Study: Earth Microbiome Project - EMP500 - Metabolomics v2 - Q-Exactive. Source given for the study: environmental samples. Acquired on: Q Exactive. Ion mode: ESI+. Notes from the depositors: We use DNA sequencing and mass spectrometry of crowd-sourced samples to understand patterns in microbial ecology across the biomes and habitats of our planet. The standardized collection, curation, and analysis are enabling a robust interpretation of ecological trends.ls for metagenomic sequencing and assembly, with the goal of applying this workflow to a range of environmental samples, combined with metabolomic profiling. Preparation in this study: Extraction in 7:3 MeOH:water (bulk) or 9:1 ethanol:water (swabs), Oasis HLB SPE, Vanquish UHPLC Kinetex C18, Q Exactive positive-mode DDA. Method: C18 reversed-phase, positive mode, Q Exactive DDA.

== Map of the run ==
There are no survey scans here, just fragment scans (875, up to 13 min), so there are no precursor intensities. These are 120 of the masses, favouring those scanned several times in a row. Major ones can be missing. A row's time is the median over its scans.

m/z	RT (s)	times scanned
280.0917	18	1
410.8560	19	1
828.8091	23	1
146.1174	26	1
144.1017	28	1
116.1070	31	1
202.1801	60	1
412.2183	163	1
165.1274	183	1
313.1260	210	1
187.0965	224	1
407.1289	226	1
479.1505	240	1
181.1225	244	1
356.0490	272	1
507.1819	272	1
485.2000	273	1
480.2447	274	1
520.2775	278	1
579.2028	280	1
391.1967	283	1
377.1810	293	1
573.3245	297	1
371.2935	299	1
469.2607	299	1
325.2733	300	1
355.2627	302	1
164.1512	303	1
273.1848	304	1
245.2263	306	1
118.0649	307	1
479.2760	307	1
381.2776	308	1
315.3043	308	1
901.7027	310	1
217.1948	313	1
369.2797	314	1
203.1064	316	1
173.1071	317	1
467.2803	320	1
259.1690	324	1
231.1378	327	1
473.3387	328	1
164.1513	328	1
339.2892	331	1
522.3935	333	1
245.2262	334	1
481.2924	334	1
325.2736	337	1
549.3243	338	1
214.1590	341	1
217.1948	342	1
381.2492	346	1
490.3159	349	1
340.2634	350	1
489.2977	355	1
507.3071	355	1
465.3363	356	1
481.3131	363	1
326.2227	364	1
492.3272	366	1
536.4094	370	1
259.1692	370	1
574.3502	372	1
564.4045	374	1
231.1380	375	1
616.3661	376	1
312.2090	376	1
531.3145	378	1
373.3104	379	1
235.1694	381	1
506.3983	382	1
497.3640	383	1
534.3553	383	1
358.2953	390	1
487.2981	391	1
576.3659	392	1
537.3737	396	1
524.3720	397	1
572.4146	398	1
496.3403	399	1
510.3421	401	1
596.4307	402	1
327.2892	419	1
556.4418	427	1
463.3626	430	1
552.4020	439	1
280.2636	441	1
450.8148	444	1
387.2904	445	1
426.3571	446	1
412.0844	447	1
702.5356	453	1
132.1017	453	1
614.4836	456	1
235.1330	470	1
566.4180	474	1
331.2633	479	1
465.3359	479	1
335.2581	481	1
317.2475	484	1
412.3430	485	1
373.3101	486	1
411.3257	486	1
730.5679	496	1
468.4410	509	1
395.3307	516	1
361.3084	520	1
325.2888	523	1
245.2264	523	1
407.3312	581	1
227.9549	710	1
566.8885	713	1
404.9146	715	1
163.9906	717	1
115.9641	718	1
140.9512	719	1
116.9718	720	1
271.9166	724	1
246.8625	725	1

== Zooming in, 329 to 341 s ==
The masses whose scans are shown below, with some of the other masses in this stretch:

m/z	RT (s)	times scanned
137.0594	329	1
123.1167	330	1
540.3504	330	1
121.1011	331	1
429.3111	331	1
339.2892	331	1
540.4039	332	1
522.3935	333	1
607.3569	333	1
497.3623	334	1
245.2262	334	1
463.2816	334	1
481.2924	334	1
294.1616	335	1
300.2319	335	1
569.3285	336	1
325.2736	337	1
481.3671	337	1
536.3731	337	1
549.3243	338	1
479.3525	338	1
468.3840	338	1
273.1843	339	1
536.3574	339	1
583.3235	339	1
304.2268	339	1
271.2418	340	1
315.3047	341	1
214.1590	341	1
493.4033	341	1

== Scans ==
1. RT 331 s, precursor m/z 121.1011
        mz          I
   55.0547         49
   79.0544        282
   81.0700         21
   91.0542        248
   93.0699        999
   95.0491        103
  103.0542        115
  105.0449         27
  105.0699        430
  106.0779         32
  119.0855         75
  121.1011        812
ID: Composition C9H13+; not identified further. Confidence 1.00.
Annotated peaks: 55.0547 C4H7+; 79.0544 C6H7+; 91.0542 C7H7+; 93.0699 C7H9+; 105.0699 C8H9+

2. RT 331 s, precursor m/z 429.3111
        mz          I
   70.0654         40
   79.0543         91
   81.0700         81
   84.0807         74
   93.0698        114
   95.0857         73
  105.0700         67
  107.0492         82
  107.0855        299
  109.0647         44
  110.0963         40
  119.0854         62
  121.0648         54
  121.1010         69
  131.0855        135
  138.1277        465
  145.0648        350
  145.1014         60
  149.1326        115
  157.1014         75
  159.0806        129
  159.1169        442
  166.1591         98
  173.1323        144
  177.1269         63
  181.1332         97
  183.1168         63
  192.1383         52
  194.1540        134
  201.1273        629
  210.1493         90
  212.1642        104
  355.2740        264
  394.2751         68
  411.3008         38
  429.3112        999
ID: Composition C26H41N2O3+; not identified further. Confidence 0.96.
Annotated peaks: 70.0654 C4H8N+; 79.0543 C6H7+; 81.0700 C6H9+; 84.0807 C5H10N+; 93.0698 C7H9+; 95.0857 C7H11+; 105.0700 C8H9+; 107.0492 C7H7O+; 107.0855 C8H11+; 109.0647 C7H9O+; 110.0963 C7H12N+; 119.0854 C9H11+; 121.0648 C8H9O+; 131.0855 C10H11+; 138.1277 C9H16N+; 145.0648 C10H9O+; 145.1014 C11H13+; 149.1326 C11H17+; 157.1014 C12H13+; 159.0806 C11H11O+; 159.1169 C12H15+; 166.1591 C11H20N+; 173.1323 C13H17+; 177.1269 C12H17O+; 181.1332 C10H17N2O+; 183.1168 C14H15+; 192.1383 C12H18NO+; 194.1540 C12H20NO+; 201.1273 C14H17O+; 210.1493 C12H20NO2+; 212.1642 C12H22NO2+; 355.2740 C23H35N2O+; 394.2751 C26H36NO2+; 411.3008 C26H39N2O2+; 429.3112 precursor

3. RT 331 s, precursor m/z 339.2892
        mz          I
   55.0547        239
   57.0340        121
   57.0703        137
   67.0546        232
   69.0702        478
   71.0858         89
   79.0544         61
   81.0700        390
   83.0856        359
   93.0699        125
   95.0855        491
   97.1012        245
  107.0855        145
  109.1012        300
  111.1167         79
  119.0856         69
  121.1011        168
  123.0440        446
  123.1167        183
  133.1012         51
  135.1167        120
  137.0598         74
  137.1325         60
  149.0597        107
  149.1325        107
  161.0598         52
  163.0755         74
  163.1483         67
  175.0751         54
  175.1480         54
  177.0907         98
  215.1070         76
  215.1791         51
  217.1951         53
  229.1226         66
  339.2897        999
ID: Composition C21H39O3+; not identified further. Confidence 1.00.
Annotated peaks: 55.0547 C4H7+; 57.0340 C3H5O+; 57.0703 C4H9+; 67.0546 C5H7+; 69.0702 C5H9+; 71.0858 C5H11+; 79.0544 C6H7+; 81.0700 C6H9+; 83.0856 C6H11+; 93.0699 C7H9+; 95.0855 C7H11+; 97.1012 C7H13+; 107.0855 C8H11+; 109.1012 C8H13+; 111.1167 C8H15+; 119.0856 C9H11+; 123.0440 C7H7O2+; 123.1167 C9H15+; 133.1012 C10H13+; 137.0598 C8H9O2+; 137.1325 C10H17+; 149.1325 C11H17+; 163.1483 C12H19+; 175.1480 C13H19+; 339.2897 precursor

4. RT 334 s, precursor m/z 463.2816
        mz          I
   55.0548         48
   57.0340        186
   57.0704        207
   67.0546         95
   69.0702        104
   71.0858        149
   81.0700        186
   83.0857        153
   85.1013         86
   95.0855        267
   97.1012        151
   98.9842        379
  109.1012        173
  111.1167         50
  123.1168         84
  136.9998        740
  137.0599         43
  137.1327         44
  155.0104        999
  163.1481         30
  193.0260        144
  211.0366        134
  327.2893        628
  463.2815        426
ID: Best ion formula, uncertain: C23H44O7P+. Another ion of the same compound would help confirm this. Confidence 0.76.
Annotated peaks: 55.0548 C4H7+; 57.0340 C3H5O+; 57.0704 C4H9+; 67.0546 C5H7+; 69.0702 C5H9+; 71.0858 C5H11+; 81.0700 C6H9+; 83.0857 C6H11+; 85.1013 C6H13+; 95.0855 C7H11+; 97.1012 C7H13+; 98.9842 H4O4P+; 109.1012 C8H13+; 111.1167 C8H15+; 123.1168 C9H15+; 136.9998 C3H6O4P+; 137.0599 C8H9O2+; 137.1327 C10H17+; 155.0104 C3H8O5P+; 193.0260 C6H10O5P+; 211.0366 C6H12O6P+; 327.2893 C20H39O3+; 463.2815 precursor

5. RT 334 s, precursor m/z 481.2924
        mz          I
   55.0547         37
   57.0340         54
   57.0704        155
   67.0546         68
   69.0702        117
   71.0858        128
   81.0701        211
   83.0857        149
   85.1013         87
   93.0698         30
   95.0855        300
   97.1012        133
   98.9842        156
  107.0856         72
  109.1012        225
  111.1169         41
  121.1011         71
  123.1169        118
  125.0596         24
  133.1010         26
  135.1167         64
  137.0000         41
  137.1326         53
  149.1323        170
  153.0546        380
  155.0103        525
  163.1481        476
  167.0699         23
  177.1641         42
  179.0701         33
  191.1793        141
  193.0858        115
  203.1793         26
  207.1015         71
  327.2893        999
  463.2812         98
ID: Best ion formula, uncertain: C23H46O8P+. Confidence 0.79.
Annotated peaks: 57.0340 C3H5O+; 57.0704 C4H9+; 67.0546 C5H7+; 69.0702 C5H9+; 71.0858 C5H11+; 81.0701 C6H9+; 83.0857 C6H11+; 85.1013 C6H13+; 95.0855 C7H11+; 97.1012 C7H13+; 98.9842 H4O4P+; 107.0856 C8H11+; 109.1012 C8H13+; 111.1169 C8H15+; 123.1169 C9H15+; 137.0000 C3H6O4P+; 137.1326 C10H17+; 149.1323 C11H17+; 153.0546 C8H9O3+; 155.0103 C3H8O5P+; 163.1481 C12H19+; 177.1641 C13H21+; 191.1793 C14H23+; 193.0858 C11H13O3+; 207.1015 C12H15O3+; 327.2893 C20H39O3+; 463.2812 C23H44O7P+

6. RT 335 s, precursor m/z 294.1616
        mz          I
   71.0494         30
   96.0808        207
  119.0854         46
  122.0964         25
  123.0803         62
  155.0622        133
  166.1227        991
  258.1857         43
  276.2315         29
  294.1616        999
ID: Fragments with one fitting formula: 166.1227 C10H16NO+, 123.0803 C8H11O+, 96.0808 C6H10N+. Ranked ion formulas (unconfirmed): C17H25ClNO+ 0.50.

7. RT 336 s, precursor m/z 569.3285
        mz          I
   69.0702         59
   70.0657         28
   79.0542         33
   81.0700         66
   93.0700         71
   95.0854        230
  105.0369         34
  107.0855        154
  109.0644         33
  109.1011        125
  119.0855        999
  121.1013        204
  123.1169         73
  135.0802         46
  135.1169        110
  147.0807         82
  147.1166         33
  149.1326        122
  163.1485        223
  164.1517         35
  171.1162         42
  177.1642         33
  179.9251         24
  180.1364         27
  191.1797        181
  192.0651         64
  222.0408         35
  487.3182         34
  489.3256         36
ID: Best ion formula, uncertain: C28H50NaO10+. This spectrum alone may not be enough to confirm it. Confidence 0.69.
Annotated peaks: 69.0702 C5H9+; 81.0700 C6H9+; 93.0700 C7H9+; 95.0854 C7H11+; 107.0855 C8H11+; 109.1011 C8H13+; 119.0855 C9H11+; 123.1169 C9H15+; 135.0802 C9H11O+; 147.0807 C10H11O+; 149.1326 C11H17+; 163.1485 C12H19+; 171.1162 C13H15+; 191.1797 C14H23+

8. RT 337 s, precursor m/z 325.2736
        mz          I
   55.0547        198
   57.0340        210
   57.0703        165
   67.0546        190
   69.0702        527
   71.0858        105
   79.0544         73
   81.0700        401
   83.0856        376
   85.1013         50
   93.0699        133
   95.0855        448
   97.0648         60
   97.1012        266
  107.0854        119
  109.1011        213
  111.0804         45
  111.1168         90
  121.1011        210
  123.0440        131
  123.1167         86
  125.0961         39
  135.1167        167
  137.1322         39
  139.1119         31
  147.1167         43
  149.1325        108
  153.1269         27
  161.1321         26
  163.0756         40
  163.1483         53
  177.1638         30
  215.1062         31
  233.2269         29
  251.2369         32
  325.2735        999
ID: C20H37O3+; most likely C20H38O4 as [M+H-H2O]+. No structure assigned. Confidence 0.91. Class: Glycerolipids.
Annotated peaks: 55.0547 C4H7+; 57.0340 C3H5O+; 57.0703 C4H9+; 67.0546 C5H7+; 69.0702 C5H9+; 71.0858 C5H11+; 79.0544 C6H7+; 81.0700 C6H9+; 83.0856 C6H11+; 85.1013 C6H13+; 93.0699 C7H9+; 95.0855 C7H11+; 97.0648 C6H9O+; 97.1012 C7H13+; 107.0854 C8H11+; 109.1011 C8H13+; 111.0804 C7H11O+; 111.1168 C8H15+; 123.0440 C7H7O2+; 123.1167 C9H15+; 125.0961 C8H13O+; 137.1322 C10H17+; 139.1119 C9H15O+; 147.1167 C11H15+; 149.1325 C11H17+; 153.1269 C10H17O+; 161.1321 C12H17+; 163.1483 C12H19+; 177.1638 C13H21+; 233.2269 C17H29+; 251.2369 C17H31O+; 325.2735 precursor

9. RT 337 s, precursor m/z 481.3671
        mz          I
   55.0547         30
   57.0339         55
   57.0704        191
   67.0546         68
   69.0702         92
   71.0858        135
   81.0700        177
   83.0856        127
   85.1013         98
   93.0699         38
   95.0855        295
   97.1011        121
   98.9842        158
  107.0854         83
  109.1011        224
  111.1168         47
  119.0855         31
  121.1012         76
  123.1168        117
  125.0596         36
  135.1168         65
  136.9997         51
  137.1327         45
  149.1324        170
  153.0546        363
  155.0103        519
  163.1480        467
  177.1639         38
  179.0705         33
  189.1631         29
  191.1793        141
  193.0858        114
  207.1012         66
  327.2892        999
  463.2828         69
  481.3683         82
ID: Fragments with one fitting formula: 163.1480 C12H19+, 153.0546 C8H9O3+, 149.1324 C11H17+, 123.1168 C9H15+, 109.1011 C8H13+, 107.0854 C8H11+, 97.1011 C7H13+, 95.0855 C7H11+, 85.1013 C6H13+, 83.0856 C6H11+, 81.0700 C6H9+, 71.0858 C5H11+, 69.0702 C5H9+, 67.0546 C5H7+, 57.0704 C4H9+, 57.0339 C3H5O+.

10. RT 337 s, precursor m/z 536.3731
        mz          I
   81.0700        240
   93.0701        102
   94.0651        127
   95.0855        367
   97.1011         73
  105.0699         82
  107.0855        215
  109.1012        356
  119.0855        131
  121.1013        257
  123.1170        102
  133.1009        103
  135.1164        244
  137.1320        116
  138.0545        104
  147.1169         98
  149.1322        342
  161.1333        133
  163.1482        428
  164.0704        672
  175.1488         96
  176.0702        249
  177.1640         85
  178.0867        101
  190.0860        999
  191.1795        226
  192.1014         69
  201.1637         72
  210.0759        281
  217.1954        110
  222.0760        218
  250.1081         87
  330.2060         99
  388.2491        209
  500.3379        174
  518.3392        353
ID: Ranked ion formulas (unconfirmed): C34H50NO4+ 0.85. Under C34H50NO4+: fragment formulas: 388.2491 C23H34NO4+, 330.2060 C20H28NO3+, 250.1081 C13H16NO4+, 222.0760 C11H12NO4+, 217.1954 C16H25+, 210.0759 C10H12NO4+, 201.1637 C15H21+, 192.1014 C11H14NO2+, 191.1795 C14H23+, 190.0860 C11H12NO2+, 178.0867 C10H12NO2+, 177.1640 C13H21+, 176.0702 C10H10NO2+, 175.1488 C13H19+, 164.0704 C9H10NO2+, 163.1482 C12H19+, 161.1333 C12H17+, 149.1322 C11H17+, 147.1169 C11H15+, 138.0545 C7H8NO2+, 137.1320 C10H17+, 133.1009 C10H13+, 123.1170 C9H15+, 119.0855 C9H11+, 109.1012 C8H13+, 107.0855 C8H11+, 105.0699 C8H9+, 97.1011 C7H13+, 95.0855 C7H11+, 94.0651 C6H8N+, 93.0701 C7H9+, 81.0700 C6H9+.

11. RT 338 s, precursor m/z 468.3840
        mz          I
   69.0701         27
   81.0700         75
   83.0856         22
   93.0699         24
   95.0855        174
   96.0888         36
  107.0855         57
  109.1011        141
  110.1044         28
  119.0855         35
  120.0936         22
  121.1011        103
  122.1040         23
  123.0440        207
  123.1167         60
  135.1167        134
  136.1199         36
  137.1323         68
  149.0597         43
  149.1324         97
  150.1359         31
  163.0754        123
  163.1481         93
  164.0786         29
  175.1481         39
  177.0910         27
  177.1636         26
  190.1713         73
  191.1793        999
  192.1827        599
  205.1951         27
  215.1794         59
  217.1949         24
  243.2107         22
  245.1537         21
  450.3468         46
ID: Best ion formula, uncertain: C31H50NO2+. Another ion of the same compound would help confirm this. Confidence 0.84.
Annotated peaks: 81.0700 C6H9+; 95.0855 C7H11+; 107.0855 C8H11+; 109.1011 C8H13+; 123.0440 C7H7O2+; 123.1167 C9H15+; 137.1323 C10H17+; 149.0597 C9H9O2+; 149.1324 C11H17+; 163.0754 C10H11O2+; 163.1481 C12H19+; 191.1793 C14H23+; 215.1794 C16H23+

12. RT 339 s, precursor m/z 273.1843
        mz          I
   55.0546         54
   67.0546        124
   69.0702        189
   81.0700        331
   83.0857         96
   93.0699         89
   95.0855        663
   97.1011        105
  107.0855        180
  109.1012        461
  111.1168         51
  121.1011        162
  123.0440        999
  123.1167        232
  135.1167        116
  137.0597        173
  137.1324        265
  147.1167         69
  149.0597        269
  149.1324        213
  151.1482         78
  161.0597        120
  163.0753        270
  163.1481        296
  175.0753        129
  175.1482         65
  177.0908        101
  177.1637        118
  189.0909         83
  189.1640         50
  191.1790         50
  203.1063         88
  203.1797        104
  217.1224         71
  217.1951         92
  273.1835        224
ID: Composition C18H25O2+; not identified further. Confidence 0.99.
Ranked candidates for C18H24O2 [M+H]+: 3-Hydroxybakuchiol, C=CC(C)(C=Cc1ccc(O)c(O)c1)CCC=C(C)C, p=14%; not listed, p=86%
Annotated peaks: 55.0546 C4H7+; 67.0546 C5H7+; 69.0702 C5H9+; 81.0700 C6H9+; 83.0857 C6H11+; 93.0699 C7H9+; 95.0855 C7H11+; 97.1011 C7H13+; 107.0855 C8H11+; 109.1012 C8H13+; 111.1168 C8H15+; 123.0440 C7H7O2+; 123.1167 C9H15+; 137.0597 C8H9O2+; 137.1324 C10H17+; 147.1167 C11H15+; 149.0597 C9H9O2+; 149.1324 C11H17+; 151.1482 C11H19+; 161.0597 C10H9O2+; 163.0753 C10H11O2+; 163.1481 C12H19+; 175.0753 C11H11O2+; 175.1482 C13H19+; 177.0908 C11H13O2+; 177.1637 C13H21+; 189.0909 C12H13O2+; 189.1640 C14H21+; 191.1790 C14H23+; 203.1063 C13H15O2+; 203.1797 C15H23+; 217.1224 C14H17O2+; 217.1951 C16H25+; 273.1835 precursor

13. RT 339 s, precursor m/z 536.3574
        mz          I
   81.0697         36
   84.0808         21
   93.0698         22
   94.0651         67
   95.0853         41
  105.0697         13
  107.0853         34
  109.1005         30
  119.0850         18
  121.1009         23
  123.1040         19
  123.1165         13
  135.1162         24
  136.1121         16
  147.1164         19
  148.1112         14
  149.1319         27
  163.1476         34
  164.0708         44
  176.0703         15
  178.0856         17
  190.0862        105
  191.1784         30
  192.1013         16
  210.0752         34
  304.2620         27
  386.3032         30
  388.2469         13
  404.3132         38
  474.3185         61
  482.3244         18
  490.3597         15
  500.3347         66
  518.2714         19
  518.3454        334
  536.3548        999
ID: Neutral losses: H2O to 518.3454, 2 H2O to 500.3347. Fragments with one fitting formula: 163.1476 C12H19+, 149.1319 C11H17+, 147.1164 C11H15+, 119.0850 C9H11+, 107.0853 C8H11+, 95.0853 C7H11+, 94.0651 C6H8N+, 93.0698 C7H9+, 84.0808 C5H10N+, 81.0697 C6H9+. Ranked ion formulas (unconfirmed): C28H51NNaO7+ 0.26.

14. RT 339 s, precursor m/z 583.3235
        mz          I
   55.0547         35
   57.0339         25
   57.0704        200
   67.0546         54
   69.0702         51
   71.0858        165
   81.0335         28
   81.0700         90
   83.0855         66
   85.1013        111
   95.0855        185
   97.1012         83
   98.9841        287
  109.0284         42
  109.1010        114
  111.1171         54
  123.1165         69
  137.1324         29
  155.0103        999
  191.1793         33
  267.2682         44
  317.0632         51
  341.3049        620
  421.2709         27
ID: Probably LPI 18:0, C27H53O12P, as [M+H-H2O]+. Confidence 0.84.
Annotated peaks: 57.0704 C4H9+; 67.0546 C5H7+; 69.0702 C5H9+; 71.0858 C5H11+; 81.0700 C6H9+; 83.0855 C6H11+; 85.1013 C6H13+; 95.0855 C7H11+; 97.1012 C7H13+; 98.9841 H4O4P+; 109.0284 C6H5O2+; 109.1010 C8H13+; 111.1171 C8H15+; 123.1165 C9H15+; 155.0103 C3H8O5P+; 267.2682 C18H35O+; 317.0632 C9H18O10P+; 341.3049 C21H41O3+

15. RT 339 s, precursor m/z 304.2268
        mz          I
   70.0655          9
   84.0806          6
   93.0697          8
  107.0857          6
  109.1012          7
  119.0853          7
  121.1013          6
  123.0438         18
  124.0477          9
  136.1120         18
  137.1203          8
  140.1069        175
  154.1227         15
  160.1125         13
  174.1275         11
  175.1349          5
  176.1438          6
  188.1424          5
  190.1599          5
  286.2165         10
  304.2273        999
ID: Composition C19H30NO2+; not identified further. Confidence 0.99.
Annotated peaks: 70.0655 C4H8N+; 93.0697 C7H9+; 123.0438 C7H7O2+; 136.1120 C9H14N+; 140.1069 C8H14NO+; 154.1227 C9H16NO+; 160.1125 C11H14N+; 174.1275 C12H16N+; 286.2165 C19H28NO+; 304.2273 precursor

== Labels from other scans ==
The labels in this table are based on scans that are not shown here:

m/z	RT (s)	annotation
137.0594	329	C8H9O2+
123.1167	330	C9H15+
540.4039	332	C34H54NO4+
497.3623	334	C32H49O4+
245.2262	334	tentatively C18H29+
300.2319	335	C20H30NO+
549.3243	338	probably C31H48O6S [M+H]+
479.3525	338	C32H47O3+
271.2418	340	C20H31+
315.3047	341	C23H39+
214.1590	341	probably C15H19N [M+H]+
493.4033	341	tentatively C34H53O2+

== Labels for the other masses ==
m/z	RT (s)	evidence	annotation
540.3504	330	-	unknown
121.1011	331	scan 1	C9H13+
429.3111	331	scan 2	C26H41N2O3+
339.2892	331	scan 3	C21H39O3+
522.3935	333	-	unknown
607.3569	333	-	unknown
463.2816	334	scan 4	tentatively C23H44O7P+
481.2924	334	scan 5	tentatively C23H46O8P+
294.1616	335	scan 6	unknown
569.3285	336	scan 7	tentatively C28H50NaO10+
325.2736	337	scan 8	probably C20H38O4 [M+H-H2O]+
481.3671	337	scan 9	unknown
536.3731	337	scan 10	unknown
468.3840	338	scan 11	tentatively C31H50NO2+
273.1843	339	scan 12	C18H25O2+
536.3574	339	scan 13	unknown
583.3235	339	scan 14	likely LPI 18:0, C27H53O12P [M+H-H2O]+
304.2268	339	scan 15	C19H30NO2+